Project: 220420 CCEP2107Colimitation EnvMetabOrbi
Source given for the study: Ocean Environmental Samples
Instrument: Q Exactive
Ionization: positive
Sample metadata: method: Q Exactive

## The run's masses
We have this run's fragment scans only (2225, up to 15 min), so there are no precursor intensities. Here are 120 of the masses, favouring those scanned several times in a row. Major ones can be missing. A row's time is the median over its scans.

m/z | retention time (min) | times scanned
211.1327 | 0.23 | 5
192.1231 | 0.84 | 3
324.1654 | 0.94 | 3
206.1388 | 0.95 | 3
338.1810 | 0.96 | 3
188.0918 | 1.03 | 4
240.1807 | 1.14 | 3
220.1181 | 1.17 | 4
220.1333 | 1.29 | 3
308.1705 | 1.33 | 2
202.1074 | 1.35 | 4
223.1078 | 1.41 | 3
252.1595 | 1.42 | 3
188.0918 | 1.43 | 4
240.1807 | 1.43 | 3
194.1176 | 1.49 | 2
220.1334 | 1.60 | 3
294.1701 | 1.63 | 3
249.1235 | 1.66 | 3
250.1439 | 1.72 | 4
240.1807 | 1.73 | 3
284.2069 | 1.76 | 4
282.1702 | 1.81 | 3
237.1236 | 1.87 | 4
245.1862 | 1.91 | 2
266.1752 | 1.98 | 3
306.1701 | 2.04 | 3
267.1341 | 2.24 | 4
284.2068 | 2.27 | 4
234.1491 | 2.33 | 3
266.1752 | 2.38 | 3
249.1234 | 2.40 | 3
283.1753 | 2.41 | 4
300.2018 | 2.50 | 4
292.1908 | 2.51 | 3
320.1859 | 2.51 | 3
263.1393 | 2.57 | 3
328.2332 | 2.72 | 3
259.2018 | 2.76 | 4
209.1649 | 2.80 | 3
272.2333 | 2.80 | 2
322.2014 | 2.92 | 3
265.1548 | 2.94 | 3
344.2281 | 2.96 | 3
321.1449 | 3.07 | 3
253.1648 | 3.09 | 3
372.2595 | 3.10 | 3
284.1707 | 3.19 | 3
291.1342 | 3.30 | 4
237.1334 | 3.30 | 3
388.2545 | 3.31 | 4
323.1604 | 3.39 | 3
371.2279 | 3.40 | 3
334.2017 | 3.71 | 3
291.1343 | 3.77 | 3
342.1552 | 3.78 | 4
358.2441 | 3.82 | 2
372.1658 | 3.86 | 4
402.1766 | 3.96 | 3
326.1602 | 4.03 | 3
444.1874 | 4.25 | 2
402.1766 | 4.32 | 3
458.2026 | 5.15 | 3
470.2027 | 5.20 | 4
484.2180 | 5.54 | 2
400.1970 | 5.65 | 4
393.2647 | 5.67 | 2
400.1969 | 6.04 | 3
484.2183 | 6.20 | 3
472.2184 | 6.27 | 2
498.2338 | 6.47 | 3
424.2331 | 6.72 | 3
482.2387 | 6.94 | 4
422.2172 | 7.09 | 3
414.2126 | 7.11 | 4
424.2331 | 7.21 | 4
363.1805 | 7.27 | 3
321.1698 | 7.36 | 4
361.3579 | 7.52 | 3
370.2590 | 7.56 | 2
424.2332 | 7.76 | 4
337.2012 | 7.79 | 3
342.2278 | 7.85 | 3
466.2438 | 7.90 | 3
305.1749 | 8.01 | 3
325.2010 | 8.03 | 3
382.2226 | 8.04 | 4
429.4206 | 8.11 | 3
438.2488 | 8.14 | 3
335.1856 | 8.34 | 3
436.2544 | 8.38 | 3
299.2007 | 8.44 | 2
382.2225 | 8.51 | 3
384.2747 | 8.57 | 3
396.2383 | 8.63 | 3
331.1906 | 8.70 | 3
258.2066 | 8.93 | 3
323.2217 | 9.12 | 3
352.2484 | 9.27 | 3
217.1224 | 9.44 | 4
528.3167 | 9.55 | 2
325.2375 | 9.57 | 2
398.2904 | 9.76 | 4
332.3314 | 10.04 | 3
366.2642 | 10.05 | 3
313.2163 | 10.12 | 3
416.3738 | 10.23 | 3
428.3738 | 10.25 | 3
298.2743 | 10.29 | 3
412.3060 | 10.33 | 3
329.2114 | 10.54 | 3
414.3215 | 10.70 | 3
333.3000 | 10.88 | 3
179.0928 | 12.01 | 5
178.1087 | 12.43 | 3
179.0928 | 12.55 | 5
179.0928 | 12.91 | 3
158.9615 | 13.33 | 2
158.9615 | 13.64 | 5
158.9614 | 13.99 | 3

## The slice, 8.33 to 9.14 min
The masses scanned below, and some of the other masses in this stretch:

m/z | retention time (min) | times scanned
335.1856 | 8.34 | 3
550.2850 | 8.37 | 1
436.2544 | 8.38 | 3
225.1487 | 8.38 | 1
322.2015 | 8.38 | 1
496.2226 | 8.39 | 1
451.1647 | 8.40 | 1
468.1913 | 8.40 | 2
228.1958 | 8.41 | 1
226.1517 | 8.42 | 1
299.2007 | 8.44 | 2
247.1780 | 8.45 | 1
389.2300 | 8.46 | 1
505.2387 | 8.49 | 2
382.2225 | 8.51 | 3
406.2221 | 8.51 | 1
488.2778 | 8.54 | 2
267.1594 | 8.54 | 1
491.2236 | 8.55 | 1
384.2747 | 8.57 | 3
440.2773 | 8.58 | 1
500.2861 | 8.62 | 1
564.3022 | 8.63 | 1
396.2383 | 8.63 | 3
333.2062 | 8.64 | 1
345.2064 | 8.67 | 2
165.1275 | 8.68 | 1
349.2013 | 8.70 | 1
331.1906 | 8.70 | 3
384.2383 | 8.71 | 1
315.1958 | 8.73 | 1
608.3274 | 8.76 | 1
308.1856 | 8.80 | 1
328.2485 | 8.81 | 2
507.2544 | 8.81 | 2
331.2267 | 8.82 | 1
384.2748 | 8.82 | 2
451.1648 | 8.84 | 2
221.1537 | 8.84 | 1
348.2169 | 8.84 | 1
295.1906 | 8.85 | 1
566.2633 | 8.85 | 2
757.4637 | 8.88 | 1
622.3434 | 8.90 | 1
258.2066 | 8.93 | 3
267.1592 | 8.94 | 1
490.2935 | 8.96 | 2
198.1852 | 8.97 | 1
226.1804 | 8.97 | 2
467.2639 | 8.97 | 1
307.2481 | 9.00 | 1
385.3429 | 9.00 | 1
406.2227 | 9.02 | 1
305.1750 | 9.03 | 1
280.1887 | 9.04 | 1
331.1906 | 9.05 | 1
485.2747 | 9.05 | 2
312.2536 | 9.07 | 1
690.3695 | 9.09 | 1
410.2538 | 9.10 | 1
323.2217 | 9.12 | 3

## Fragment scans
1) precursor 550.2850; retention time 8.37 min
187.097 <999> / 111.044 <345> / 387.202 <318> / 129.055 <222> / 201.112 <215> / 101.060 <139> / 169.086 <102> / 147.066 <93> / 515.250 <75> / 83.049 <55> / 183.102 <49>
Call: Ion C25H44NO12+, likely [M+NH4]+ of C25H40O12; structure open. Estimated probability 0.96. Likely class: Carboxylic acids and derivatives.
Peak formulas, by exact mass:
83.049 = C5H7O+
101.060 = C5H9O2+
111.044 = C6H7O2+
129.055 = C6H9O3+
147.066 = C6H11O4+
169.086 = C9H13O3+
183.102 = C10H15O3+
187.097 = C9H15O4+
201.112 = C10H17O4+
387.202 = C19H31O8+
515.250 = C25H39O11+

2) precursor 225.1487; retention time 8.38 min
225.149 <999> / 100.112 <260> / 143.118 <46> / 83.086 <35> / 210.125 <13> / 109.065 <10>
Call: The ion is C13H21O3+. A better scan would help confirm this.

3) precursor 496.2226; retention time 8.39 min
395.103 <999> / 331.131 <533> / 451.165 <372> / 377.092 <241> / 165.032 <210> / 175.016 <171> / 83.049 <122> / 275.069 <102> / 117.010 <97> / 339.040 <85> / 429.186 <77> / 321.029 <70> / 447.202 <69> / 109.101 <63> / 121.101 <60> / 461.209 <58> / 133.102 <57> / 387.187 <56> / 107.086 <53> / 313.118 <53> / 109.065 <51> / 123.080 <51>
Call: Best ion formula, uncertain: C21H40NO8P2+. Estimated probability 0.51.
Peak formulas, by exact mass:
83.049 = C5H7O+
107.086 = C8H11+
109.065 = C7H9O+
109.101 = C8H13+
121.101 = C9H13+
123.080 = C8H11O+
133.102 = C10H13+
165.032 = C5H10O4P+
175.016 = C6H8O4P+
339.040 = C11H17O8P2+
395.103 = C15H25O8P2+
451.165 = C19H33O8P2+

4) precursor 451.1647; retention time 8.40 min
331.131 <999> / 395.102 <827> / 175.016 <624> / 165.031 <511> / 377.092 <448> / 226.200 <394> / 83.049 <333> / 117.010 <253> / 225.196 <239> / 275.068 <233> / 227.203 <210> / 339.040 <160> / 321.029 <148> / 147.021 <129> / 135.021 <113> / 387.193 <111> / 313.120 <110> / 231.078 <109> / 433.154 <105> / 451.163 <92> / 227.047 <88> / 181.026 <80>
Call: Best ion formula, uncertain: C19H33O8P2+. Estimated probability 0.61.
Peak formulas, by exact mass:
83.049 = C5H7O+
135.021 = C4H8O3P+
147.021 = C5H8O3P+
165.031 = C5H10O4P+
175.016 = C6H8O4P+
181.026 = C5H10O5P+
227.047 = C10H12O4P+
231.078 = C10H16O4P+
313.120 = C15H22O5P+
321.029 = C11H15O7P2+
339.040 = C11H17O8P2+
377.092 = C15H23O7P2+
395.102 = C15H25O8P2+
433.154 = C19H31O7P2+
451.163 = precursor

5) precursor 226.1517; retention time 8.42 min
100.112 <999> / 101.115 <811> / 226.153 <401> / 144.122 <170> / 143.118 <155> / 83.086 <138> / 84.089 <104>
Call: The ion is C13H21O3+. What was isolated is the M+1 isotope of that ion.

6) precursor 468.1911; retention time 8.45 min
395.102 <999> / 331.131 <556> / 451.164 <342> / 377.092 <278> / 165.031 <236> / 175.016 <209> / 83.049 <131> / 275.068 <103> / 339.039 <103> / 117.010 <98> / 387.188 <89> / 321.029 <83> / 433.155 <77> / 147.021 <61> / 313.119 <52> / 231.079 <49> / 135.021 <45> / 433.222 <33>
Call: Losses from the precursor: NH3 to 451.164. Fragments with one fitting formula: 83.049 C5H7O+. No formula scored well. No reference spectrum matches.

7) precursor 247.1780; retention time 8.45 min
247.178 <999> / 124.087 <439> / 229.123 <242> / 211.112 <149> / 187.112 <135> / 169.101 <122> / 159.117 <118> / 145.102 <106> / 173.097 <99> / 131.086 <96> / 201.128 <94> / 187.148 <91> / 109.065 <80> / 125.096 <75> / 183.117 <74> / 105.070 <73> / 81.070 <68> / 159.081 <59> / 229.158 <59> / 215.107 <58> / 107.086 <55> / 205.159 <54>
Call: The ion is C13H24N2NaO+. Another ion of the same compound would help confirm this.

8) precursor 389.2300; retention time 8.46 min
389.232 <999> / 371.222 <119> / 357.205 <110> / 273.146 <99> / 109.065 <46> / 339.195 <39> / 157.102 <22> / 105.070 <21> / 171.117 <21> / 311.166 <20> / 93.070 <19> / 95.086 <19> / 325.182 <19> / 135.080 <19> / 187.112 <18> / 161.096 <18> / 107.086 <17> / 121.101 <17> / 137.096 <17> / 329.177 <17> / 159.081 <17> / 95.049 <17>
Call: Best ion formula, uncertain: C21H34NaO5+. Estimated probability 0.54.
Peak formulas, by exact mass:
93.070 = C7H9+
95.049 = C6H7O+
95.086 = C7H11+
105.070 = C8H9+
107.086 = C8H11+
109.065 = C7H9O+
121.101 = C9H13+
135.080 = C9H11O+
137.096 = C9H13O+
157.102 = C12H13+
159.081 = C11H11O+
161.096 = C11H13O+
171.117 = C13H15+
187.112 = C13H15O+
273.146 = C15H22NaO3+
389.232 = precursor
Ranked candidates for C21H34O5 [M+Na]+:
Prostaglandin E2 methyl ester, CCCCCC(O)C=CC1C(O)CC(=O)C1CC=CCCCC(=O)OC 21%
Prostaglandin D2 methyl ester, CCCCCC(O)C=CC1C(=O)CC(O)C1CC=CCCCC(=O)OC 5%
CCCCCC(O)C=CC1C(O)CC2OC(=CCCCC(=O)OC)CC21 3%
none of these 71%

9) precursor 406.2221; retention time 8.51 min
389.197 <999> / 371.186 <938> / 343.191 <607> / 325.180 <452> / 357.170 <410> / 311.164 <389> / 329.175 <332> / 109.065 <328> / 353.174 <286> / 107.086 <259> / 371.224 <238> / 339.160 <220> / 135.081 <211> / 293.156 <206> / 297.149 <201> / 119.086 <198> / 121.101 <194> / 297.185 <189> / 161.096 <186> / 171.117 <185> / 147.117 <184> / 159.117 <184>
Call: Ion C22H32NO6+, likely [M+NH4]+ of C22H28O6; structure open. Estimated probability 0.97.
Peak formulas, by exact mass:
107.086 = C8H11+
109.065 = C7H9O+
119.086 = C9H11+
121.101 = C9H13+
135.081 = C9H11O+
147.117 = C11H15+
159.117 = C12H15+
161.096 = C11H13O+
171.117 = C13H15+
297.149 = C19H21O3+
297.185 = C20H25O2+
311.164 = C20H23O3+
325.180 = C21H25O3+
329.175 = C20H25O4+
339.160 = C21H23O4+
343.191 = C21H27O4+
357.170 = C21H25O5+
371.186 = C22H27O5+
389.197 = C22H29O6+

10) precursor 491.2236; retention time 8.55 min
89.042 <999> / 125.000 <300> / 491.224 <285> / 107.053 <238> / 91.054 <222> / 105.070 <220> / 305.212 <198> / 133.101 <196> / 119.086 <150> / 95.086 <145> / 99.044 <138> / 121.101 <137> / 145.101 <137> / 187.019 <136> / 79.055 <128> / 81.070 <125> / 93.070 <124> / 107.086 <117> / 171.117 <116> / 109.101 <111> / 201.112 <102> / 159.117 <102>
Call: Fragments with one fitting formula: 171.117 C13H15+, 159.117 C12H15+, 145.101 C11H13+, 133.101 C10H13+, 121.101 C9H13+, 119.086 C9H11+, 109.101 C8H13+, 107.086 C8H11+, 105.070 C8H9+, 99.044 C5H7O2+, 95.086 C7H11+, 93.070 C7H9+, 91.054 C7H7+, 81.070 C6H9+, 79.055 C6H7+. Possible markers: 91.054 (benzyl or tropylium). No formula scored well. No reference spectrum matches.

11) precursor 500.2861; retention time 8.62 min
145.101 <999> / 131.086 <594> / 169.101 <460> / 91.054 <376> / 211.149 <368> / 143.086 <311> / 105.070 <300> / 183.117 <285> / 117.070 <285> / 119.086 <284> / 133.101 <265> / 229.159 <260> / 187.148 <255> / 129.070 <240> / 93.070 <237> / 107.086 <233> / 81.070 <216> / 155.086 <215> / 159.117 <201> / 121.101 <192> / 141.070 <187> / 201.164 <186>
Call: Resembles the [M+NH4]+ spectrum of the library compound (C=CC1(C)CC(OC(=O)C(=CCOC(C)=O)CO)C(C(=C)C(=O)OC)C(O)C1C(=C)CO, m/z 470.2385); the precursor differs by +C2H6. (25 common, 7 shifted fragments) Formula C25H38O9, [M+NH4]+. Treat the relationship as a lead only.
Peak formulas, by exact mass:
81.070 = C6H9+
91.054 = C7H7+
93.070 = C7H9+
105.070 = C8H9+
107.086 = C8H11+
117.070 = C9H9+
119.086 = C9H11+
121.101 = C9H13+
129.070 = C10H9+
131.086 = C10H11+
133.101 = C10H13+
141.070 = C11H9+
143.086 = C11H11+
145.101 = C11H13+
155.086 = C12H11+
159.117 = C12H15+
183.117 = C14H15+
187.148 = C14H19+
201.164 = C15H21+
211.149 = C16H19+
229.159 = C16H21O+

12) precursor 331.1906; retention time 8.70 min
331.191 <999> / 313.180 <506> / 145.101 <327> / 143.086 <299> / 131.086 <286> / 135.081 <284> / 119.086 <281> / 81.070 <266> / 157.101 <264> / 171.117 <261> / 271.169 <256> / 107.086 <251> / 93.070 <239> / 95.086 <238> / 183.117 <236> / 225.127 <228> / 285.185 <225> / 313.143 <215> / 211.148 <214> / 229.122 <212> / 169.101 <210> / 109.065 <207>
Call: The ion is C20H27O4+. Estimated probability 0.99.
Peak formulas, by exact mass:
81.070 = C6H9+
93.070 = C7H9+
95.086 = C7H11+
107.086 = C8H11+
109.065 = C7H9O+
119.086 = C9H11+
131.086 = C10H11+
135.081 = C9H11O+
143.086 = C11H11+
145.101 = C11H13+
157.101 = C12H13+
169.101 = C13H13+
171.117 = C13H15+
183.117 = C14H15+
211.148 = C16H19+
225.127 = C16H17O+
229.122 = C15H17O2+
271.169 = C18H23O2+
285.185 = C19H25O2+
313.180 = C20H25O3+
331.191 = precursor

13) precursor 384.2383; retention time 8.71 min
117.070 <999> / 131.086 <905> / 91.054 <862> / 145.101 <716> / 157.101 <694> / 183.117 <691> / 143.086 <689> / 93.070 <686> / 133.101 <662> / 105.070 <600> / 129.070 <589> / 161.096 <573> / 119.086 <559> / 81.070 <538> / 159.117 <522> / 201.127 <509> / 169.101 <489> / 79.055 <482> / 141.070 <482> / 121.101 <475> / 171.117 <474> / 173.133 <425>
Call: Ion C20H34NO6+, likely [M+NH4]+ of C20H30O6; structure open. Estimated probability 0.99.
Peak formulas, by exact mass:
79.055 = C6H7+
81.070 = C6H9+
91.054 = C7H7+
93.070 = C7H9+
105.070 = C8H9+
117.070 = C9H9+
119.086 = C9H11+
121.101 = C9H13+
129.070 = C10H9+
131.086 = C10H11+
133.101 = C10H13+
141.070 = C11H9+
143.086 = C11H11+
145.101 = C11H13+
157.101 = C12H13+
159.117 = C12H15+
161.096 = C11H13O+
169.101 = C13H13+
171.117 = C13H15+
173.133 = C13H17+
183.117 = C14H15+
201.127 = C14H17O+

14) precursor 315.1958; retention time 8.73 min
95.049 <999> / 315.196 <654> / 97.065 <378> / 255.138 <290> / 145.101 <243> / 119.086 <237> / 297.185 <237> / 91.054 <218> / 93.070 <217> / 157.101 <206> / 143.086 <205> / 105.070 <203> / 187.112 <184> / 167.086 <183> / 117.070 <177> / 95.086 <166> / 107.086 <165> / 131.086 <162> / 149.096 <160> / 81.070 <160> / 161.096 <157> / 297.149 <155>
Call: The ion is C20H27O3+. Estimated probability 1.00.
Peak formulas, by exact mass:
81.070 = C6H9+
91.054 = C7H7+
93.070 = C7H9+
95.049 = C6H7O+
95.086 = C7H11+
97.065 = C6H9O+
105.070 = C8H9+
107.086 = C8H11+
117.070 = C9H9+
119.086 = C9H11+
131.086 = C10H11+
143.086 = C11H11+
145.101 = C11H13+
149.096 = C10H13O+
157.101 = C12H13+
161.096 = C11H13O+
167.086 = C13H11+
187.112 = C13H15O+
255.138 = C17H19O2+
297.185 = C20H25O2+
315.196 = precursor

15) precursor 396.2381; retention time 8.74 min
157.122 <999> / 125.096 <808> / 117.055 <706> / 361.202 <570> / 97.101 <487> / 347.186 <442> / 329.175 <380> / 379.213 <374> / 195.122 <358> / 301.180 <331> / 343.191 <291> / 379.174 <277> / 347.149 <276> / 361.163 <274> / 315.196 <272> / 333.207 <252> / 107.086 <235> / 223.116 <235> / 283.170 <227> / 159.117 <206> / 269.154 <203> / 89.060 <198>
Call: Ion C21H34NO6+, likely [M+NH4]+ of C21H30O6; structure open. Estimated probability 0.98.
Peak formulas, by exact mass:
97.101 = C7H13+
107.086 = C8H11+
117.055 = C5H9O3+
125.096 = C8H13O+
157.122 = C9H17O2+
159.117 = C12H15+
195.122 = C8H19O5+
269.154 = C18H21O2+
283.170 = C19H23O2+
301.180 = C19H25O3+
315.196 = C20H27O3+
329.175 = C20H25O4+
333.207 = C20H29O4+
343.191 = C21H27O4+
347.186 = C20H27O5+
361.202 = C21H29O5+
379.213 = C21H31O6+

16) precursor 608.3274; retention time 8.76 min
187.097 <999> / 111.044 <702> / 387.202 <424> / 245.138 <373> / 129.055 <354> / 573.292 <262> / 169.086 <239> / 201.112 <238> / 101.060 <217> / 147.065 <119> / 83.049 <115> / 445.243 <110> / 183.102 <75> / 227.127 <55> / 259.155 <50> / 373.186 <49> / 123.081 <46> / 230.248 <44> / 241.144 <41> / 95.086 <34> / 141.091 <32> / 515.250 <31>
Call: Ion C28H50NO13+, likely [M+NH4]+ of C28H46O13; structure open. Estimated probability 0.95.
Peak formulas, by exact mass:
83.049 = C5H7O+
101.060 = C5H9O2+
111.044 = C6H7O2+
123.081 = C8H11O+
129.055 = C6H9O3+
147.065 = C6H11O4+
169.086 = C9H13O3+
183.102 = C10H15O3+
187.097 = C9H15O4+
201.112 = C10H17O4+
227.127 = C12H19O4+
230.248 = C14H32NO+
241.144 = C13H21O4+
245.138 = C12H21O5+
259.155 = C13H23O5+
373.186 = C18H29O8+
387.202 = C19H31O8+
445.243 = C22H37O9+
573.292 = C28H45O12+

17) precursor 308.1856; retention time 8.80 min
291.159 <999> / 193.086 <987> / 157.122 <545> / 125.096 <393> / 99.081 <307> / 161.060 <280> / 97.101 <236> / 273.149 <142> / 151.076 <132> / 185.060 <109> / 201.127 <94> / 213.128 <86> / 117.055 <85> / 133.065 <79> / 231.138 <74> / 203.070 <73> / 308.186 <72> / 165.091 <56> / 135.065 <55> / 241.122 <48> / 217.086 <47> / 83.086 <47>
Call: Ion C17H26NO4+, likely [M+NH4]+ of C17H22O4; structure open. Estimated probability 0.90.
Peak formulas, by exact mass:
83.086 = C6H11+
97.101 = C7H13+
99.081 = C6H11O+
117.055 = C5H9O3+
125.096 = C8H13O+
133.065 = C9H9O+
135.065 = C5H11O4+
151.076 = C9H11O2+
157.122 = C9H17O2+
161.060 = C10H9O2+
165.091 = C10H13O2+
193.086 = C11H13O3+
201.127 = C14H17O+
213.128 = C15H17O+
231.138 = C15H19O2+
241.122 = C16H17O2+
273.149 = C17H21O3+
291.159 = C17H23O4+
308.186 = precursor

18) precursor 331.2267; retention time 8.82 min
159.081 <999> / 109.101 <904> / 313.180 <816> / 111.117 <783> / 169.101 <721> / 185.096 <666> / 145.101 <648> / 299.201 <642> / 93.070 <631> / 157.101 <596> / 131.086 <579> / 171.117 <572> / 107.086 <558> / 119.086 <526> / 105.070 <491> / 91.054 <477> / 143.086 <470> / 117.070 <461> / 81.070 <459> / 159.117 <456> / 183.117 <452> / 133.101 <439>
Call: The ion is C21H31O3+. Estimated probability 1.00.
Peak formulas, by exact mass:
81.070 = C6H9+
91.054 = C7H7+
93.070 = C7H9+
105.070 = C8H9+
107.086 = C8H11+
109.101 = C8H13+
111.117 = C8H15+
117.070 = C9H9+
119.086 = C9H11+
131.086 = C10H11+
133.101 = C10H13+
143.086 = C11H11+
145.101 = C11H13+
157.101 = C12H13+
159.081 = C11H11O+
159.117 = C12H15+
169.101 = C13H13+
171.117 = C13H15+
183.117 = C14H15+
185.096 = C13H13O+
299.201 = C20H27O2+

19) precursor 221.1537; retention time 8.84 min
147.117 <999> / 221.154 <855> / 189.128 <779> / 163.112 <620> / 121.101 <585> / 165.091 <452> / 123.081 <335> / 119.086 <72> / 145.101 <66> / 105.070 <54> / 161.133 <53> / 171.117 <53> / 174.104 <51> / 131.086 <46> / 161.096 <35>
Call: The ion is C14H21O2+. Estimated probability 1.00.
Peak formulas, by exact mass:
105.070 = C8H9+
119.086 = C9H11+
121.101 = C9H13+
123.081 = C8H11O+
131.086 = C10H11+
145.101 = C11H13+
147.117 = C11H15+
161.133 = C12H17+
163.112 = C11H15O+
165.091 = C10H13O2+
171.117 = C13H15+
189.128 = C13H17O+
221.154 = precursor

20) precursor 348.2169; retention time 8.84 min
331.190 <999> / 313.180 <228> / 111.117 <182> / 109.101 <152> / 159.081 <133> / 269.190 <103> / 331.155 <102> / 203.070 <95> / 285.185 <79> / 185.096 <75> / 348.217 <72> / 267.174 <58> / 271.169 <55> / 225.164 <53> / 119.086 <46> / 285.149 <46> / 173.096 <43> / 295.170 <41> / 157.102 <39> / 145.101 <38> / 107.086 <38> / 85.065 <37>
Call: Ion C20H30NO4+, likely [M+NH4]+ of C20H26O4; structure open. Estimated probability 0.98.
Peak formulas, by exact mass:
109.101 = C8H13+
111.117 = C8H15+
119.086 = C9H11+
159.081 = C11H11O+
173.096 = C12H13O+
185.096 = C13H13O+
203.070 = C12H11O3+
225.164 = C17H21+
267.174 = C19H23O+
269.190 = C19H25O+
271.169 = C18H23O2+
285.149 = C18H21O3+
285.185 = C19H25O2+
295.170 = C20H23O2+
313.180 = C20H25O3+
331.190 = C20H27O4+
348.217 = precursor

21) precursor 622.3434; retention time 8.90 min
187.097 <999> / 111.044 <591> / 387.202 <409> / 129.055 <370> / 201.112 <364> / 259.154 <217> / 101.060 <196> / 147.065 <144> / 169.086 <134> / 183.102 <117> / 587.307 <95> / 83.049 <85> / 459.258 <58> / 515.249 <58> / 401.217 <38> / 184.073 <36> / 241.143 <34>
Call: Ion C29H52NO13+, likely [M+NH4]+ of C29H48O13; structure open. Estimated probability 0.99.
Peak formulas, by exact mass:
83.049 = C5H7O+
101.060 = C5H9O2+
111.044 = C6H7O2+
129.055 = C6H9O3+
147.065 = C6H11O4+
169.086 = C9H13O3+
183.102 = C10H15O3+
187.097 = C9H15O4+
201.112 = C10H17O4+
259.154 = C13H23O5+
387.202 = C19H31O8+
587.307 = C29H47O12+

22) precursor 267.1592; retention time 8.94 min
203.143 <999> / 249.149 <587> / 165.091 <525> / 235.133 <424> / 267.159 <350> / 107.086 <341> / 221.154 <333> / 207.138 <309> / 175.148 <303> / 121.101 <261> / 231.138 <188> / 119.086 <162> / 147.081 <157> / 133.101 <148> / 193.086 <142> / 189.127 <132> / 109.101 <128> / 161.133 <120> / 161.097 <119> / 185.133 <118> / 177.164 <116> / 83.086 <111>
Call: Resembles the [M+H]+ spectrum of Terrecyclic Acid (C=C1C(=O)CC2C3CCC(C(=O)O)C12CC3(C)C, m/z 249.1485); the precursor differs by +H2O. (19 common, 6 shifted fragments) That gives C15H23O4+. The link is tentative.
Peak formulas, by exact mass:
107.086 = C8H11+
119.086 = C9H11+
121.101 = C9H13+
133.101 = C10H13+
147.081 = C10H11O+
161.097 = C11H13O+
161.133 = C12H17+
165.091 = C10H13O2+
175.148 = C13H19+
185.133 = C14H17+
189.127 = C13H17O+
193.086 = C11H13O3+
203.143 = C14H19O+
207.138 = C13H19O2+
221.154 = C14H21O2+
231.138 = C15H19O2+
249.149 = C15H21O3+
267.159 = precursor

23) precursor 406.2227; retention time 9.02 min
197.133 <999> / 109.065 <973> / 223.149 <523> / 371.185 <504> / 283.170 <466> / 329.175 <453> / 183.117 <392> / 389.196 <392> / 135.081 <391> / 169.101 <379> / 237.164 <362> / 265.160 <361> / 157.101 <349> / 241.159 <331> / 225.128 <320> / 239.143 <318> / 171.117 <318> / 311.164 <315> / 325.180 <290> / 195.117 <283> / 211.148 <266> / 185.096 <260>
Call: Ion C22H32NO6+, likely [M+NH4]+ of C22H28O6; structure open. Estimated probability 1.00.
Peak formulas, by exact mass:
109.065 = C7H9O+
135.081 = C9H11O+
157.101 = C12H13+
169.101 = C13H13+
171.117 = C13H15+
183.117 = C14H15+
185.096 = C13H13O+
195.117 = C15H15+
197.133 = C15H17+
211.148 = C16H19+
223.149 = C17H19+
225.128 = C16H17O+
237.164 = C18H21+
239.143 = C17H19O+
241.159 = C17H21O+
265.160 = C19H21O+
283.170 = C19H23O2+
311.164 = C20H23O3+
325.180 = C21H25O3+
329.175 = C20H25O4+
371.185 = C22H27O5+
389.196 = C22H29O6+

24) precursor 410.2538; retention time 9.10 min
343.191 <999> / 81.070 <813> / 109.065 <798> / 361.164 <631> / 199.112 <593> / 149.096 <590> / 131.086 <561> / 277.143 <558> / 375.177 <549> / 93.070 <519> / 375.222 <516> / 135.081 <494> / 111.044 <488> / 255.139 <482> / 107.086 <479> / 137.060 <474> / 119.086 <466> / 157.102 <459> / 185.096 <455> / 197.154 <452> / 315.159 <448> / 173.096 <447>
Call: Ion C22H36NO6+, likely [M+NH4]+ of C22H32O6; structure open. Estimated probability 0.98.
Peak formulas, by exact mass:
81.070 = C6H9+
93.070 = C7H9+
107.086 = C8H11+
109.065 = C7H9O+
111.044 = C6H7O2+
119.086 = C9H11+
131.086 = C10H11+
135.081 = C9H11O+
137.060 = C8H9O2+
149.096 = C10H13O+
157.102 = C12H13+
173.096 = C12H13O+
185.096 = C13H13O+
197.154 = C12H21O2+
199.112 = C14H15O+
277.143 = C16H21O4+
315.159 = C19H23O4+
343.191 = C21H27O4+

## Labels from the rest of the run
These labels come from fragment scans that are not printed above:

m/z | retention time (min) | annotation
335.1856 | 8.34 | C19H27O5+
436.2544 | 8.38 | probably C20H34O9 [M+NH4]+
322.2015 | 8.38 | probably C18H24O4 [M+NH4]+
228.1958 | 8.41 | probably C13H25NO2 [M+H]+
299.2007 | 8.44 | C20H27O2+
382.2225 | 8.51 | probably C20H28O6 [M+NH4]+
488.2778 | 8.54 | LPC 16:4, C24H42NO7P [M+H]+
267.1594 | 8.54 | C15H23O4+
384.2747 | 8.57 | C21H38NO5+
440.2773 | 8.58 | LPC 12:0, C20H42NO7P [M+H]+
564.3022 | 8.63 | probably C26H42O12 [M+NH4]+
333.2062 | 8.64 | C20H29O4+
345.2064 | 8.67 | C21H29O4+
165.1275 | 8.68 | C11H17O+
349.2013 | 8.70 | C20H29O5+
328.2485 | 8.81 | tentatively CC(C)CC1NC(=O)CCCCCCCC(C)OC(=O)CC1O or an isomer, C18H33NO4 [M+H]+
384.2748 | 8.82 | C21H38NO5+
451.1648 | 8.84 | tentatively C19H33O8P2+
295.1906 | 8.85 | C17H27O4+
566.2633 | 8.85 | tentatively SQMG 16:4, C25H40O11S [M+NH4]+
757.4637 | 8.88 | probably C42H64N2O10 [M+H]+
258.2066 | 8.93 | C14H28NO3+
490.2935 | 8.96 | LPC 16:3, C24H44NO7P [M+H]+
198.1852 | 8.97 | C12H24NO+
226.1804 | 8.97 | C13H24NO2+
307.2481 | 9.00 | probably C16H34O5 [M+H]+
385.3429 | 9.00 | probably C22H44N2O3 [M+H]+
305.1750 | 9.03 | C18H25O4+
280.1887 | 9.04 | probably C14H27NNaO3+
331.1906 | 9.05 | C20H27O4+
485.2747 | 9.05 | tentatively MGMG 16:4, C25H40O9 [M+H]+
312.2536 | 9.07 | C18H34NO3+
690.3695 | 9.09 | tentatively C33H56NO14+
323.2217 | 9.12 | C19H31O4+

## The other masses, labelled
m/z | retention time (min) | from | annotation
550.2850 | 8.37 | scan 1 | probably C25H40O12 [M+NH4]+
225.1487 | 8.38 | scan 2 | probably C13H21O3+
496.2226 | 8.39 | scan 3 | tentatively C21H40NO8P2+
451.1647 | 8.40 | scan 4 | tentatively C19H33O8P2+
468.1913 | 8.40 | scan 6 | unassigned
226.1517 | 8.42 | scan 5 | perhaps an isotope peak of C13H21O3+
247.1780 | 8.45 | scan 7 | probably C13H24N2NaO+
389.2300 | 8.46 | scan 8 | tentatively C21H34NaO5+
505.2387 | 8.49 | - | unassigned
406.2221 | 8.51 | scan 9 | probably C22H28O6 [M+NH4]+
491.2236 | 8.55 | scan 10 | unassigned
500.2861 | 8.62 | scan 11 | probably C25H38O9 [M+NH4]+
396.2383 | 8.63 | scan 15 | probably C21H30O6 [M+NH4]+
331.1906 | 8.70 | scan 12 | C20H27O4+
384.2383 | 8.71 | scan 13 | probably C20H30O6 [M+NH4]+
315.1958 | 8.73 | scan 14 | C20H27O3+
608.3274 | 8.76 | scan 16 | probably C28H46O13 [M+NH4]+
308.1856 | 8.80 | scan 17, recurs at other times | probably C17H22O4 [M+NH4]+ (perhaps background, or a peak's tail)
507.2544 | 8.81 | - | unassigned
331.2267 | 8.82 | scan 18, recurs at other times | C21H31O3+ (perhaps background, or a peak's tail)
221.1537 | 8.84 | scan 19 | C14H21O2+
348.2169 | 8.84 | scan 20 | probably C20H26O4 [M+NH4]+
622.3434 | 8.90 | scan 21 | probably C29H48O13 [M+NH4]+
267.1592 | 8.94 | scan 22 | C15H23O4+
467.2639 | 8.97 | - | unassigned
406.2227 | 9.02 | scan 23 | probably C22H28O6 [M+NH4]+
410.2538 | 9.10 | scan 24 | probably C22H32O6 [M+NH4]+